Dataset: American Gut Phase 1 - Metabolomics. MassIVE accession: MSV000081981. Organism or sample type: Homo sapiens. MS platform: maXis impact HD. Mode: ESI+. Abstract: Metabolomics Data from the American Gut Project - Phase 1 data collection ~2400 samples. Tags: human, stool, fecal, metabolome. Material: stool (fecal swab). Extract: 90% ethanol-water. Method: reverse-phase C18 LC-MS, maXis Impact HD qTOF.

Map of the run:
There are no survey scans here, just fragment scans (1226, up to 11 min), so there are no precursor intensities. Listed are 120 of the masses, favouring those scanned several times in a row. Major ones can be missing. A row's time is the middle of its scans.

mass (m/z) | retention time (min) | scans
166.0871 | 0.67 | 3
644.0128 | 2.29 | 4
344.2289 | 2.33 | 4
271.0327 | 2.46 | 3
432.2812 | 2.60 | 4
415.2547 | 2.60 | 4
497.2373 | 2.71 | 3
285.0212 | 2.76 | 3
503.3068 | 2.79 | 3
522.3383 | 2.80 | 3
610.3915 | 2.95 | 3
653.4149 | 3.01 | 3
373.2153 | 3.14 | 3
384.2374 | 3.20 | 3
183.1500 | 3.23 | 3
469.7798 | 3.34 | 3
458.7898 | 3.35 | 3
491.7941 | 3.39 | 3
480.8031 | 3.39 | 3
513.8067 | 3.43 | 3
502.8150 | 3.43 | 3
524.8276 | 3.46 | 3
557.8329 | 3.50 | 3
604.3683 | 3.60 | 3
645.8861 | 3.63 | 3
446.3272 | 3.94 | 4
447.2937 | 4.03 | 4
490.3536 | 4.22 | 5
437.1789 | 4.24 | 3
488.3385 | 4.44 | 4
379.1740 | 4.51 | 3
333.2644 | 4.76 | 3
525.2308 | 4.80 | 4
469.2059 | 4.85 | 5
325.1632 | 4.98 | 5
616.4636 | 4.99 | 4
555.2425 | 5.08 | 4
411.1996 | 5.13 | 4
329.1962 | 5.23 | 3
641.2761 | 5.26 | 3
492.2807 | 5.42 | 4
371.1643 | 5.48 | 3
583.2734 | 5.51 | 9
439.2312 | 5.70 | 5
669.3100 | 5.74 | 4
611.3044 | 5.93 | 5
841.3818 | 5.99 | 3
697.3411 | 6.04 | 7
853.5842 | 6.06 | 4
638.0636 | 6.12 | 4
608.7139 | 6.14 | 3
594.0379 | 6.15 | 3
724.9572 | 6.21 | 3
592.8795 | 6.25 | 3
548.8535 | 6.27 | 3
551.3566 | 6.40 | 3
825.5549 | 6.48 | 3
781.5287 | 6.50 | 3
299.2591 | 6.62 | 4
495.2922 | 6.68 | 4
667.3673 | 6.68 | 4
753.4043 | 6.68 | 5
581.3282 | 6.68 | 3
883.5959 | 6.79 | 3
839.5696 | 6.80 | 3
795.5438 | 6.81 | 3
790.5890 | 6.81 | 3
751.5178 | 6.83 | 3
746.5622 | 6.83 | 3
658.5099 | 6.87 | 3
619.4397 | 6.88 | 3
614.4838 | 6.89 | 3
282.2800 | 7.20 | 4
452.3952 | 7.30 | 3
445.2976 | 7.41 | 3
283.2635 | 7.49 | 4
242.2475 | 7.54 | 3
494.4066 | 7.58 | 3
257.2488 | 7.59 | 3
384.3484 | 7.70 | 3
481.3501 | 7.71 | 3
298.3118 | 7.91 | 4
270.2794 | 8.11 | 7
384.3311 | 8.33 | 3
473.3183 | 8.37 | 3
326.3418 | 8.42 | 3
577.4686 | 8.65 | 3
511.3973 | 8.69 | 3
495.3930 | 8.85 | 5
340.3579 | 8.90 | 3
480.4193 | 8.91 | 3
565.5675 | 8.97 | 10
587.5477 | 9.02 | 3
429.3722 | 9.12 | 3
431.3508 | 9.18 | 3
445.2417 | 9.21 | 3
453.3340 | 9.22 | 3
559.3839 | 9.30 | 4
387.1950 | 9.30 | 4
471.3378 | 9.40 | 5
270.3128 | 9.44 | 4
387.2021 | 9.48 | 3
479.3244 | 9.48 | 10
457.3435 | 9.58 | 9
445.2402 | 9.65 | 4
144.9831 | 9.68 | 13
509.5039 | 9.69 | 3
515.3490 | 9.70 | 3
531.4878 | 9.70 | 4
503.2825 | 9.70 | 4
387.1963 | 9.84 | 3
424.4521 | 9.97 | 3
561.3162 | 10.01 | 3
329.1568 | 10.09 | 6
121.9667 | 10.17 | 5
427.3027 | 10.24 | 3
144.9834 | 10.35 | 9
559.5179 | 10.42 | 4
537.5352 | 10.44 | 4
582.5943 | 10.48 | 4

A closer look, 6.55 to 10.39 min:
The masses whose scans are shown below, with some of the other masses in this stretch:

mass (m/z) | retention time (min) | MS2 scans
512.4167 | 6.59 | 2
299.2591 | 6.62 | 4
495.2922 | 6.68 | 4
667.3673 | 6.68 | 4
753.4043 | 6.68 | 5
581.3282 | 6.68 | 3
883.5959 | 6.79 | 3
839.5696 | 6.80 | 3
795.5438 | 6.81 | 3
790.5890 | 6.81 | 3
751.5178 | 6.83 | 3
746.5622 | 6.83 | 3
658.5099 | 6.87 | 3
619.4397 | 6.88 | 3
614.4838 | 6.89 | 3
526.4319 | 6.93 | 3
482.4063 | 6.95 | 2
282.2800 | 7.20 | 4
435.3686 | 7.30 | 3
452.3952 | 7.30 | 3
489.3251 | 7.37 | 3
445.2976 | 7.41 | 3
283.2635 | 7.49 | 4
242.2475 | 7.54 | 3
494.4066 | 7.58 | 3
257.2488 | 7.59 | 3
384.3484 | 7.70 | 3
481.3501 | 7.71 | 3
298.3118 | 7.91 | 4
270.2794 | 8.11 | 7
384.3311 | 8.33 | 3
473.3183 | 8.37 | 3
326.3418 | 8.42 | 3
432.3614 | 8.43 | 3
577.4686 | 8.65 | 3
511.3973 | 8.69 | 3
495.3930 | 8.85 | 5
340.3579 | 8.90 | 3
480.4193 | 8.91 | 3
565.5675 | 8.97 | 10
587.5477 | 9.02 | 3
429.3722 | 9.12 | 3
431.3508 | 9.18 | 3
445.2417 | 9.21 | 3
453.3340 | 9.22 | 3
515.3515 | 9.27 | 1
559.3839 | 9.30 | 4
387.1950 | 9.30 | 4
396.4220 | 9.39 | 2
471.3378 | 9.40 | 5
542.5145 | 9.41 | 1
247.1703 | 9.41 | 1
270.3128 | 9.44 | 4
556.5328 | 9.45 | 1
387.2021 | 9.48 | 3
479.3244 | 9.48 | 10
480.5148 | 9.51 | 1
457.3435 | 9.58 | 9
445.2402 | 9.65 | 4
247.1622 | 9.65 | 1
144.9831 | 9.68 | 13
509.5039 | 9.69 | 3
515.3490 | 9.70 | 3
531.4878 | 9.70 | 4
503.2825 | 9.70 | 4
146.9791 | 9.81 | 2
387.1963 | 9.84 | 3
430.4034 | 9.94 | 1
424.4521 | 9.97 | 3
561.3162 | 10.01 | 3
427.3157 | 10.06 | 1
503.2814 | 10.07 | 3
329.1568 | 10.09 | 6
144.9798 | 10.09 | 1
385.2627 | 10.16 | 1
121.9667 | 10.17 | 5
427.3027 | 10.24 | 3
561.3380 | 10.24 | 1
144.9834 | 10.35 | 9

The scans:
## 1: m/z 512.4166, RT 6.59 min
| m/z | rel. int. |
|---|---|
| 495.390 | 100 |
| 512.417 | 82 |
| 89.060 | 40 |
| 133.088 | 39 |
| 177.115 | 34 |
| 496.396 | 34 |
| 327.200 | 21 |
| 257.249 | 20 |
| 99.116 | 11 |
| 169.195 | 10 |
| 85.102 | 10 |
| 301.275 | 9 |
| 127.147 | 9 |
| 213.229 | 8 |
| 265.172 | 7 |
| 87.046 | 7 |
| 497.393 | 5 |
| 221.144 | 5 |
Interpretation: Composition C26H58NO8+; not identified further. Likely class: Organooxygen compounds.
Fragment ions:
- m/z 85.102 C6H13+
- m/z 89.060 C4H9O2+
- m/z 99.116 C7H15+
- m/z 127.147 C9H19+
- m/z 169.195 C12H25+
- m/z 177.115 C11H15NO+•
- m/z 327.200 C14H31O8+
- m/z 495.390 C26H55O8+ loss of NH3
- m/z 512.417 C26H58NO8+ precursor

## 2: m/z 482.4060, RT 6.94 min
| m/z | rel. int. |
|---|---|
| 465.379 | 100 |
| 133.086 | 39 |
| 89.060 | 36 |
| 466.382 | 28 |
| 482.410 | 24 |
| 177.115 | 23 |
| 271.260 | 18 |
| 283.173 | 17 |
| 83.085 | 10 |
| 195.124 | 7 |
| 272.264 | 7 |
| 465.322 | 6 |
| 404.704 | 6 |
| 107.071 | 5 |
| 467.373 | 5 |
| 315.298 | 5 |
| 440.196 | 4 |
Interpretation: Composition C25H56NO7+; not identified further. Likely class: Organooxygen compounds.
Fragment ions:
- m/z 83.085 C6H11+
- m/z 283.173 C12H27O7+
- m/z 465.379 C25H53O7+ loss of NH3

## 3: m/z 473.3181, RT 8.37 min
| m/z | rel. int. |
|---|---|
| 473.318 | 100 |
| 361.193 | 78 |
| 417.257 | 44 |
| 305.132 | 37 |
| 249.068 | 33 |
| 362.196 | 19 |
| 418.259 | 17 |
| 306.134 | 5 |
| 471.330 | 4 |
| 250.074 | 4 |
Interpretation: Ion C29H46O3P+, likely [M+H]+ of C29H45O3P; structure open.
Fragment ions:
- m/z 361.193 C21H30O3P+
- m/z 417.257 C25H38O3P+ loss of C4H8
- m/z 473.318 C29H46O3P+ precursor
Candidates for C29H45O3P [M+H]+, with the chance of each:
- CC(C)(C)c1ccc(OP(C)(=O)Oc2ccc(C(C)(C)C)cc2C(C)(C)C)c(C(C)(C)C)c1, p=0.25
- bis(2,4-ditert-butylphenyl) methyl phosphite, COP(Oc1ccc(C(C)(C)C)cc1C(C)(C)C)Oc1ccc(C(C)(C)C)cc1C(C)(C)C, p=0.14
- Cc1cc(C(C)(C)C)c(OP(O)Oc2ccc(C(C)(C)C)cc2C(C)(C)C)c(C(C)(C)C)c1, p=0.11
- none of these, p=0.50

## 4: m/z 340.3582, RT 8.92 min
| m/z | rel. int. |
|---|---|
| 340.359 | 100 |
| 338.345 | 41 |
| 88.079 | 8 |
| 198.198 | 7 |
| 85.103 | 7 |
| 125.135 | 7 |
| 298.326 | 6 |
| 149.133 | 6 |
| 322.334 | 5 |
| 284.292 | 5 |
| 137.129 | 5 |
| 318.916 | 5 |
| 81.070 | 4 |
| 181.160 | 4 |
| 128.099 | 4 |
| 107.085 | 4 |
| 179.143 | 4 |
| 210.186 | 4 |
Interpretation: Small ions: 107.085 C8H11+, 81.070 C6H9+. Formula: undetermined. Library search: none.

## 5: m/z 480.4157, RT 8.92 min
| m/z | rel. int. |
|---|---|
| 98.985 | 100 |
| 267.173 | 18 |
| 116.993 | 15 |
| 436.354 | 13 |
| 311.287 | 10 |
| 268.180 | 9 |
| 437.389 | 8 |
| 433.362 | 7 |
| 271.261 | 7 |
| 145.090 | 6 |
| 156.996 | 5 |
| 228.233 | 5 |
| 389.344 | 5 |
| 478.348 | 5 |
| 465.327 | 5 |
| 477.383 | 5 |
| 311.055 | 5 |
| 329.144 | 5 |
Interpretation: Ion formula probably C26H59NO4P+. This scan alone may not settle the call.

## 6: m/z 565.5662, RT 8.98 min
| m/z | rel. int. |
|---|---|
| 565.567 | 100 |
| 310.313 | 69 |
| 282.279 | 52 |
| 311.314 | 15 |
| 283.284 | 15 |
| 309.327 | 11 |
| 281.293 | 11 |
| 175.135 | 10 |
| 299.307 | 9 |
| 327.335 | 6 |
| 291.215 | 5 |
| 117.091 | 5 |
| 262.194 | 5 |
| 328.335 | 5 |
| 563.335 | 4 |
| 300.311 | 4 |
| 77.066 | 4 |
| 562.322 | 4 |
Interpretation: Composition C36H73N2O2+; not identified further. This scan alone may not settle the call.

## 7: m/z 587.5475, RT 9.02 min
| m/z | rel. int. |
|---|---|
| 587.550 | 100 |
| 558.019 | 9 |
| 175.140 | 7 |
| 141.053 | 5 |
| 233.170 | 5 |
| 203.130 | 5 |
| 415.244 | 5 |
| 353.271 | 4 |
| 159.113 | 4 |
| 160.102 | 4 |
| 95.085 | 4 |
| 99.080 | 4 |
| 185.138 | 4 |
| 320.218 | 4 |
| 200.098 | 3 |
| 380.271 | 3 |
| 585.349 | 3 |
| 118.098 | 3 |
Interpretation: Ion formula probably C36H72N2NaO2+. Another ion of the same compound would help confirm this.

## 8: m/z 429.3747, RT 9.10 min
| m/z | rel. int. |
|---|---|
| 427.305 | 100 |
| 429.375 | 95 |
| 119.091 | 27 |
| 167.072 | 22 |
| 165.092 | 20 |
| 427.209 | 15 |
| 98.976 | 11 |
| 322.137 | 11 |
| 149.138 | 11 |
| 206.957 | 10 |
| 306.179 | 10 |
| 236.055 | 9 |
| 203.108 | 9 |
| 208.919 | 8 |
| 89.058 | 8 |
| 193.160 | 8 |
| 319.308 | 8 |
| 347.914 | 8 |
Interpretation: Composition C29H49O2+; not identified further. This scan alone may not settle the call.

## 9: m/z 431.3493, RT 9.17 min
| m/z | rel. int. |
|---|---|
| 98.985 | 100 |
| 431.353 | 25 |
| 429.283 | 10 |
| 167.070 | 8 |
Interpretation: Ion formula probably C28H47O3+. This scan alone may not settle the call. Much of the strong signal is not assigned to this ion.

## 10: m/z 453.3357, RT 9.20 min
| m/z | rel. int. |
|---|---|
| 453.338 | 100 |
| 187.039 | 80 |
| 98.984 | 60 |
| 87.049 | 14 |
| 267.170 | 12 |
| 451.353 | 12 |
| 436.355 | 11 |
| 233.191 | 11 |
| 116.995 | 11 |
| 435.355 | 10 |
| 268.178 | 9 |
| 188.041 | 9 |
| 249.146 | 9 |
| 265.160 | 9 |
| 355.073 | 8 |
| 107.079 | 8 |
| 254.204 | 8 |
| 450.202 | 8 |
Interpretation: Ion formula probably C30H45O3+.

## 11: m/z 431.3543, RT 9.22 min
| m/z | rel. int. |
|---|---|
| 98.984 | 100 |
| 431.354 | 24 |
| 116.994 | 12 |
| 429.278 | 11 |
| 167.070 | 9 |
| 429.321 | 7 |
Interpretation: Ion formula probably C28H47O3+. This scan alone may not settle the call. Much of the strong signal is not assigned to this ion.

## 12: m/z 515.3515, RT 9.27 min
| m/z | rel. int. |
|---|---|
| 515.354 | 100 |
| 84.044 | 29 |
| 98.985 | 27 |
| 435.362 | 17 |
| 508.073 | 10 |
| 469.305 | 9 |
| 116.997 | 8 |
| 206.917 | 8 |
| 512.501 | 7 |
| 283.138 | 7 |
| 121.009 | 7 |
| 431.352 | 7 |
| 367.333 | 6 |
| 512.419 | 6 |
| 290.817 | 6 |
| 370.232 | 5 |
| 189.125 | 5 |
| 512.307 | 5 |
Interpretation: Small ions: 84.044 C4H6NO+. Possible markers: 84.044 (glutamate or glutamine fragment). Formula: undetermined. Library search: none.

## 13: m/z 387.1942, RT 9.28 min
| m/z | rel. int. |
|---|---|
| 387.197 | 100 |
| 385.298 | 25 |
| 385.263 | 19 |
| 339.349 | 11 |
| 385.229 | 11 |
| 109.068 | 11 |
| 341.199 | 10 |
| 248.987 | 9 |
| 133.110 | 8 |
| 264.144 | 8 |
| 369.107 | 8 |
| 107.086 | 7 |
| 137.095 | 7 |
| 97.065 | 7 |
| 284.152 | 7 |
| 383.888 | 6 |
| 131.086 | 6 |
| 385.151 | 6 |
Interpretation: Small ions: 97.065 C6H9O+. Formula: undetermined. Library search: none.

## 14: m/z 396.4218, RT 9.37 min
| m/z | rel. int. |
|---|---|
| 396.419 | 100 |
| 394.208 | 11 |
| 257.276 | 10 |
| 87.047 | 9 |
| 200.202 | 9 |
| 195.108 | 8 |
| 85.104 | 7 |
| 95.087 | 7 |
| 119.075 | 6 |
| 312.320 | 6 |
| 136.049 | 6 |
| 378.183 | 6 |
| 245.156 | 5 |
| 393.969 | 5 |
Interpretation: Ion formula probably C26H54NO+. This scan alone may not settle the call.

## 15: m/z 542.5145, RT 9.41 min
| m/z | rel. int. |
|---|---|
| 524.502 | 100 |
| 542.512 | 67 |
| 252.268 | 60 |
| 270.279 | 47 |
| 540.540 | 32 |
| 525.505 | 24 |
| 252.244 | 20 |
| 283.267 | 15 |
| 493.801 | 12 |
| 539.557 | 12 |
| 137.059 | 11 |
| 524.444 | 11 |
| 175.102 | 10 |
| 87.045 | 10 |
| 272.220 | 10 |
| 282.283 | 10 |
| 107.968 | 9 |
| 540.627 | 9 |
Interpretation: Ion C33H68NO4+, likely [M+H]+ of C33H67NO4; structure open. Likely class: Sphingolipids.
Fragment ions:
- m/z 137.059 C8H9O2+
- m/z 252.268 C17H34N+
- m/z 270.279 C17H36NO+
- m/z 524.502 C33H66NO3+ loss of H2O
- m/z 542.512 C33H68NO4+ precursor

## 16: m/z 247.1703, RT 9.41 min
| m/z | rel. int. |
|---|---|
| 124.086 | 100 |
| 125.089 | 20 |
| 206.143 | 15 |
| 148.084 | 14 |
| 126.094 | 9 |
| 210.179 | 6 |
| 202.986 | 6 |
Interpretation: Ion formula probably C16H23O2+. This scan alone may not settle the call. Much of the strong signal is not assigned to this ion.

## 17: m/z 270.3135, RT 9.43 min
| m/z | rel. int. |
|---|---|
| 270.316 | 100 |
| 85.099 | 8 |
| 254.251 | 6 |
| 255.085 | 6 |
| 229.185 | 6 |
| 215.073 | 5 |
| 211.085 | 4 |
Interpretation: Ion formula probably C18H40N+. This scan alone may not settle the call.

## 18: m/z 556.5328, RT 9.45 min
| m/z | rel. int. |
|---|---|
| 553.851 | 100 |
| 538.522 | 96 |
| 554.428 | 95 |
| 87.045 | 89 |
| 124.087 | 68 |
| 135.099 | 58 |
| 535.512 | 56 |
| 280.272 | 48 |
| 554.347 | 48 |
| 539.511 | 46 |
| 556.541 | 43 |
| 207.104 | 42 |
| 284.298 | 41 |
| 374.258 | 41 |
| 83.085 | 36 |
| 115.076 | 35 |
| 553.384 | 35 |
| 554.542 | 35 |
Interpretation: Composition C34H70NO4+; not identified further. This scan alone may not settle the call. Much of the strong signal is not assigned to this ion.

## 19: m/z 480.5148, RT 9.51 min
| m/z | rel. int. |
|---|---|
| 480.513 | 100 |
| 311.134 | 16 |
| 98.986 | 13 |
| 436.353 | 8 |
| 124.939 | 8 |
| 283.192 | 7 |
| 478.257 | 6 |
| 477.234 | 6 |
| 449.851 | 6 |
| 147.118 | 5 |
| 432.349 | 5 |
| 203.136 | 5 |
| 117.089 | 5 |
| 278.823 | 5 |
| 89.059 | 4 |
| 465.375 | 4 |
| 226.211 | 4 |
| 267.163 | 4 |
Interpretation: Ion formula probably C32H66NO+. This scan alone may not settle the call.

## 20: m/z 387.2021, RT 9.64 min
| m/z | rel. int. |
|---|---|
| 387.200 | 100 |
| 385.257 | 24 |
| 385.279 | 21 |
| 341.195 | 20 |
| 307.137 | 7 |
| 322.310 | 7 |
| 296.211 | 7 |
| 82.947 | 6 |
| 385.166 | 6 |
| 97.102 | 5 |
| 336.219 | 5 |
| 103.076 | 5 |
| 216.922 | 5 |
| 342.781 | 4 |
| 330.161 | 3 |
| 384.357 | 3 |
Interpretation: Losses from the precursor: CH2O2 to 341.195. Small ions: 97.102 C7H13+. Formula: undetermined. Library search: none.

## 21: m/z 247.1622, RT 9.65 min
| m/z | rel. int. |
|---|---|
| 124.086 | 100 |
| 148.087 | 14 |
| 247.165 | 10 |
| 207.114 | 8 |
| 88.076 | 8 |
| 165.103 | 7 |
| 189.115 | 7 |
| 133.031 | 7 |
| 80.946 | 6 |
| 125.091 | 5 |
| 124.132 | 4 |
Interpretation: Possibly a dimer of the ion at 124.086. Small ions: 124.086 C6H10N3+. Formula: undetermined. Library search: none.

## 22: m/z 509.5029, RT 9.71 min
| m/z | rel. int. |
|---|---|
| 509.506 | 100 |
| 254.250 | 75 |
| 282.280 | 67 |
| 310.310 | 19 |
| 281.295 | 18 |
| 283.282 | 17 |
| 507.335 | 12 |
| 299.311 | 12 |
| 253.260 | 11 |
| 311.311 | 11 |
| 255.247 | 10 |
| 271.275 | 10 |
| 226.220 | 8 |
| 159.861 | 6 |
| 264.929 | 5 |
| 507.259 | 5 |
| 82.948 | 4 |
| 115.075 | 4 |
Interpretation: Ion formula probably C32H65N2O2+. This scan alone may not settle the call.

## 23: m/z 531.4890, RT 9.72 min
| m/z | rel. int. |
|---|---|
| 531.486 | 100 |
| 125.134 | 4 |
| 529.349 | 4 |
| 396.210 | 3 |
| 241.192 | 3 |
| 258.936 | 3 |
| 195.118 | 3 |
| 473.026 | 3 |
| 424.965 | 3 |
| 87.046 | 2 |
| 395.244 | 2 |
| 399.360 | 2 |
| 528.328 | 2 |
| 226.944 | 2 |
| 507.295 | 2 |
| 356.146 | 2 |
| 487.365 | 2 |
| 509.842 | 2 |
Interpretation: Ion formula probably C32H64N2NaO2+. Another ion of the same compound would help confirm this.

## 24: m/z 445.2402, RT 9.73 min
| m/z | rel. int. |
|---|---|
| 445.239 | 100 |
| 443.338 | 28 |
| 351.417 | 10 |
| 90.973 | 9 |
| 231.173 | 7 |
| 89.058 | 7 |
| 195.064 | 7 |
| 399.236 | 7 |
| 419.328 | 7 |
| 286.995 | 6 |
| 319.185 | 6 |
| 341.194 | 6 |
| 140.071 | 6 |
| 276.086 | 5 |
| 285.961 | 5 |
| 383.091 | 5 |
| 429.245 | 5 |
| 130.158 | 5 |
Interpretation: Losses from the precursor: CH2O2 to 399.236. Small ions: 130.158 C8H20N+. Formula: undetermined. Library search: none.

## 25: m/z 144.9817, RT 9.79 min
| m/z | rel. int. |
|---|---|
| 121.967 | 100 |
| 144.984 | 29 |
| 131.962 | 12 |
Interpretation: Reads as inorganic or metal-containing ion.

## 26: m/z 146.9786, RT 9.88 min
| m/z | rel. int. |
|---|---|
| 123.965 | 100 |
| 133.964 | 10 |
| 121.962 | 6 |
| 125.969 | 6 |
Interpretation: Reads as inorganic or metal-containing ion.

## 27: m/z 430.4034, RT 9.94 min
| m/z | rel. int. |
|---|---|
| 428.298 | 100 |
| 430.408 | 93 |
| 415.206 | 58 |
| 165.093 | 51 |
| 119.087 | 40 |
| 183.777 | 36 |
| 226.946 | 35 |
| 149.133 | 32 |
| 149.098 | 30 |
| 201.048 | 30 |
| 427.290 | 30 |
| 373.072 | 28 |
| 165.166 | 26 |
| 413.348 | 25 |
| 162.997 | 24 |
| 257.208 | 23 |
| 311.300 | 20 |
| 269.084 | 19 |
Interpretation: Ion formula probably C29H52NO+. This scan alone may not settle the call.

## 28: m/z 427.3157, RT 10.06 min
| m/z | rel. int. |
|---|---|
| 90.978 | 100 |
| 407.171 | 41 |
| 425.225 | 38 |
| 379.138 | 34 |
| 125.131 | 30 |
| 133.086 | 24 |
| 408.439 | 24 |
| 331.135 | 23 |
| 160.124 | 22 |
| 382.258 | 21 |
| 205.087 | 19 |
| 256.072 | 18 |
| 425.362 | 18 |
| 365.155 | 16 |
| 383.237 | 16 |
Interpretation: Losses from the precursor: C2H7N to 382.258. Small ions: 125.131 C9H17+. Formula: undetermined. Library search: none.

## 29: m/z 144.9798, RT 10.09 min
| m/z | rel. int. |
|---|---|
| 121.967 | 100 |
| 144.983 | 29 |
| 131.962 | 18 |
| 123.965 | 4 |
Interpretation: Reads as inorganic or metal-containing ion.

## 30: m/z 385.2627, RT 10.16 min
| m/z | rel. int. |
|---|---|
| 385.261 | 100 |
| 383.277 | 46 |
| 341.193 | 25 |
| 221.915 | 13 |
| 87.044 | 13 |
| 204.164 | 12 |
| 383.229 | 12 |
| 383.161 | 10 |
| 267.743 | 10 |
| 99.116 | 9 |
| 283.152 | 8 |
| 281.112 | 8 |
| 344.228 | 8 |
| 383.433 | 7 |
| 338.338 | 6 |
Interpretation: Ion formula probably C27H33N2+.

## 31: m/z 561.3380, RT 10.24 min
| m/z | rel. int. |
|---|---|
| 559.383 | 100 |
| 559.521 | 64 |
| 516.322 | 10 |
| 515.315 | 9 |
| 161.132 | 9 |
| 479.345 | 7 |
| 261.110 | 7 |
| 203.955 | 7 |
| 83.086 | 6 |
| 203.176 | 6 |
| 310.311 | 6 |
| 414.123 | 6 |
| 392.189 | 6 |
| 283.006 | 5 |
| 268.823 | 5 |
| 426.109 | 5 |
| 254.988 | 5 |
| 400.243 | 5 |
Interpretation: Small ions: 161.132 C12H17+, 83.086 C6H11+. Formula: undetermined. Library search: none.

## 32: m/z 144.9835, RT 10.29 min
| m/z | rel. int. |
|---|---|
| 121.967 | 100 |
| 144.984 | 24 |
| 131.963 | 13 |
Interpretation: Ion formula probably C5H2N2NaS+. This scan alone may not settle the call. Much of the strong signal is not assigned to this ion.

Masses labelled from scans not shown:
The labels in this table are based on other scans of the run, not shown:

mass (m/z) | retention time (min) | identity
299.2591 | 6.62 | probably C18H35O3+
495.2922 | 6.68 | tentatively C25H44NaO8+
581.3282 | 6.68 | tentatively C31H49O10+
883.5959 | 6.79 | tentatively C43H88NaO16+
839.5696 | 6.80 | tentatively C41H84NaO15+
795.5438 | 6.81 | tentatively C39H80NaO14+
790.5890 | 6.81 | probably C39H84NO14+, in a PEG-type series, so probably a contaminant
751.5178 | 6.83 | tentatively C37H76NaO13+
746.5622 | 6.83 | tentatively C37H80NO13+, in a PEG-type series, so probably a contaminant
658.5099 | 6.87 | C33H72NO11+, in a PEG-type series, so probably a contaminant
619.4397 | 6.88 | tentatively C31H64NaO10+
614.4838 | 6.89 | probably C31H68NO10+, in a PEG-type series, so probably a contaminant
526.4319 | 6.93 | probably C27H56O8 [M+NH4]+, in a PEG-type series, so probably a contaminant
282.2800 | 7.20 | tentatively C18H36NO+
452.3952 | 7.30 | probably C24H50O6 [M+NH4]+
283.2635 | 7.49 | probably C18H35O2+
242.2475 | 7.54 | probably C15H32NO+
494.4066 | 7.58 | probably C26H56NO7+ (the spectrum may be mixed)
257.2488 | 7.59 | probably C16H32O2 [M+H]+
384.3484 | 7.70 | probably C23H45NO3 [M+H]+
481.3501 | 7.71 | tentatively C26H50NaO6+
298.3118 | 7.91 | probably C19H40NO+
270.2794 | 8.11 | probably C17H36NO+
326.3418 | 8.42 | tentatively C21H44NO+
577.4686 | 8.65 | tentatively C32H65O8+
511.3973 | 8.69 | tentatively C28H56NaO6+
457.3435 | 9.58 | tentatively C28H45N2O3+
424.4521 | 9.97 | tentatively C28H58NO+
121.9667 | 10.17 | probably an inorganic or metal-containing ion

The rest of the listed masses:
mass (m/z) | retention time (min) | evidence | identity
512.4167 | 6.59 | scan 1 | C26H58NO8+, in a PEG-type series, so probably a contaminant
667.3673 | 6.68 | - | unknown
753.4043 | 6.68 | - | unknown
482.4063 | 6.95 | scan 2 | C25H56NO7+, in a PEG-type series, so probably a contaminant
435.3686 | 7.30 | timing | probably [M+H]+ of the molecule that gives 452.3952 (C24H50O6)
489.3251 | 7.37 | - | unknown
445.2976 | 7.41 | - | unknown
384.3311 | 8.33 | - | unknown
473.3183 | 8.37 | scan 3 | probably C29H45O3P [M+H]+
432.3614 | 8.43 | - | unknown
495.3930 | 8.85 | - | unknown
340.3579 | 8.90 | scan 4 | unknown
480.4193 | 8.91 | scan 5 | tentatively C26H59NO4P+
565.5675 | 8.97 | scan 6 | probably C36H73N2O2+
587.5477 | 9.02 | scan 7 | tentatively C36H72N2NaO2+
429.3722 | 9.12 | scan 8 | probably C29H49O2+
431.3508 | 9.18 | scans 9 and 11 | tentatively C28H47O3+ (the spectrum may be mixed)
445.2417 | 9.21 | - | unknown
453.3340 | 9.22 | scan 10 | tentatively C30H45O3+
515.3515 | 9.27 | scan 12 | unknown
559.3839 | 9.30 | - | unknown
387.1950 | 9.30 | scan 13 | unknown
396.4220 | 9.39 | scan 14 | tentatively C26H54NO+
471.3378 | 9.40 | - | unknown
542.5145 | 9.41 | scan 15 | probably C33H67NO4 [M+H]+
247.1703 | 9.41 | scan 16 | tentatively C16H23O2+ (the spectrum may be mixed)
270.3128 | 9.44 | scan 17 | tentatively C18H40N+
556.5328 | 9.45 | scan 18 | probably C34H70NO4+ (the spectrum may be mixed)
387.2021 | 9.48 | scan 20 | unknown
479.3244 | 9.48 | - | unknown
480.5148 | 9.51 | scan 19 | tentatively C32H66NO+
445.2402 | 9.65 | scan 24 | unknown
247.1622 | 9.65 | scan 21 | unknown
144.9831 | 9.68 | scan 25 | probably an inorganic or metal-containing ion
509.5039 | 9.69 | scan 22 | tentatively C32H65N2O2+
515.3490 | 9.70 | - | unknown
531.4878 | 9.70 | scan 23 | tentatively C32H64N2NaO2+
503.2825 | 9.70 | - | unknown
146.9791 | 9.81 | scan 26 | probably an inorganic or metal-containing ion
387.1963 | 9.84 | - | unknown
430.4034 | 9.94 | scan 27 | tentatively C29H52NO+
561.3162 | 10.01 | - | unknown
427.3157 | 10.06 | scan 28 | unknown
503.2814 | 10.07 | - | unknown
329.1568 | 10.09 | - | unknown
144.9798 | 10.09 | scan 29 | probably an inorganic or metal-containing ion
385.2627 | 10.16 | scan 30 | tentatively C27H33N2+
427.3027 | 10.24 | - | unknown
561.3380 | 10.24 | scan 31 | unknown
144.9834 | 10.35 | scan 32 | tentatively C5H2N2NaS+ (the spectrum may be mixed)

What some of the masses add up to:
- At 7.30 min, 2 masses probably come from one molecule, C24H50O6: 452.3952 [M+NH4]+ and 435.3686 [M+H]+.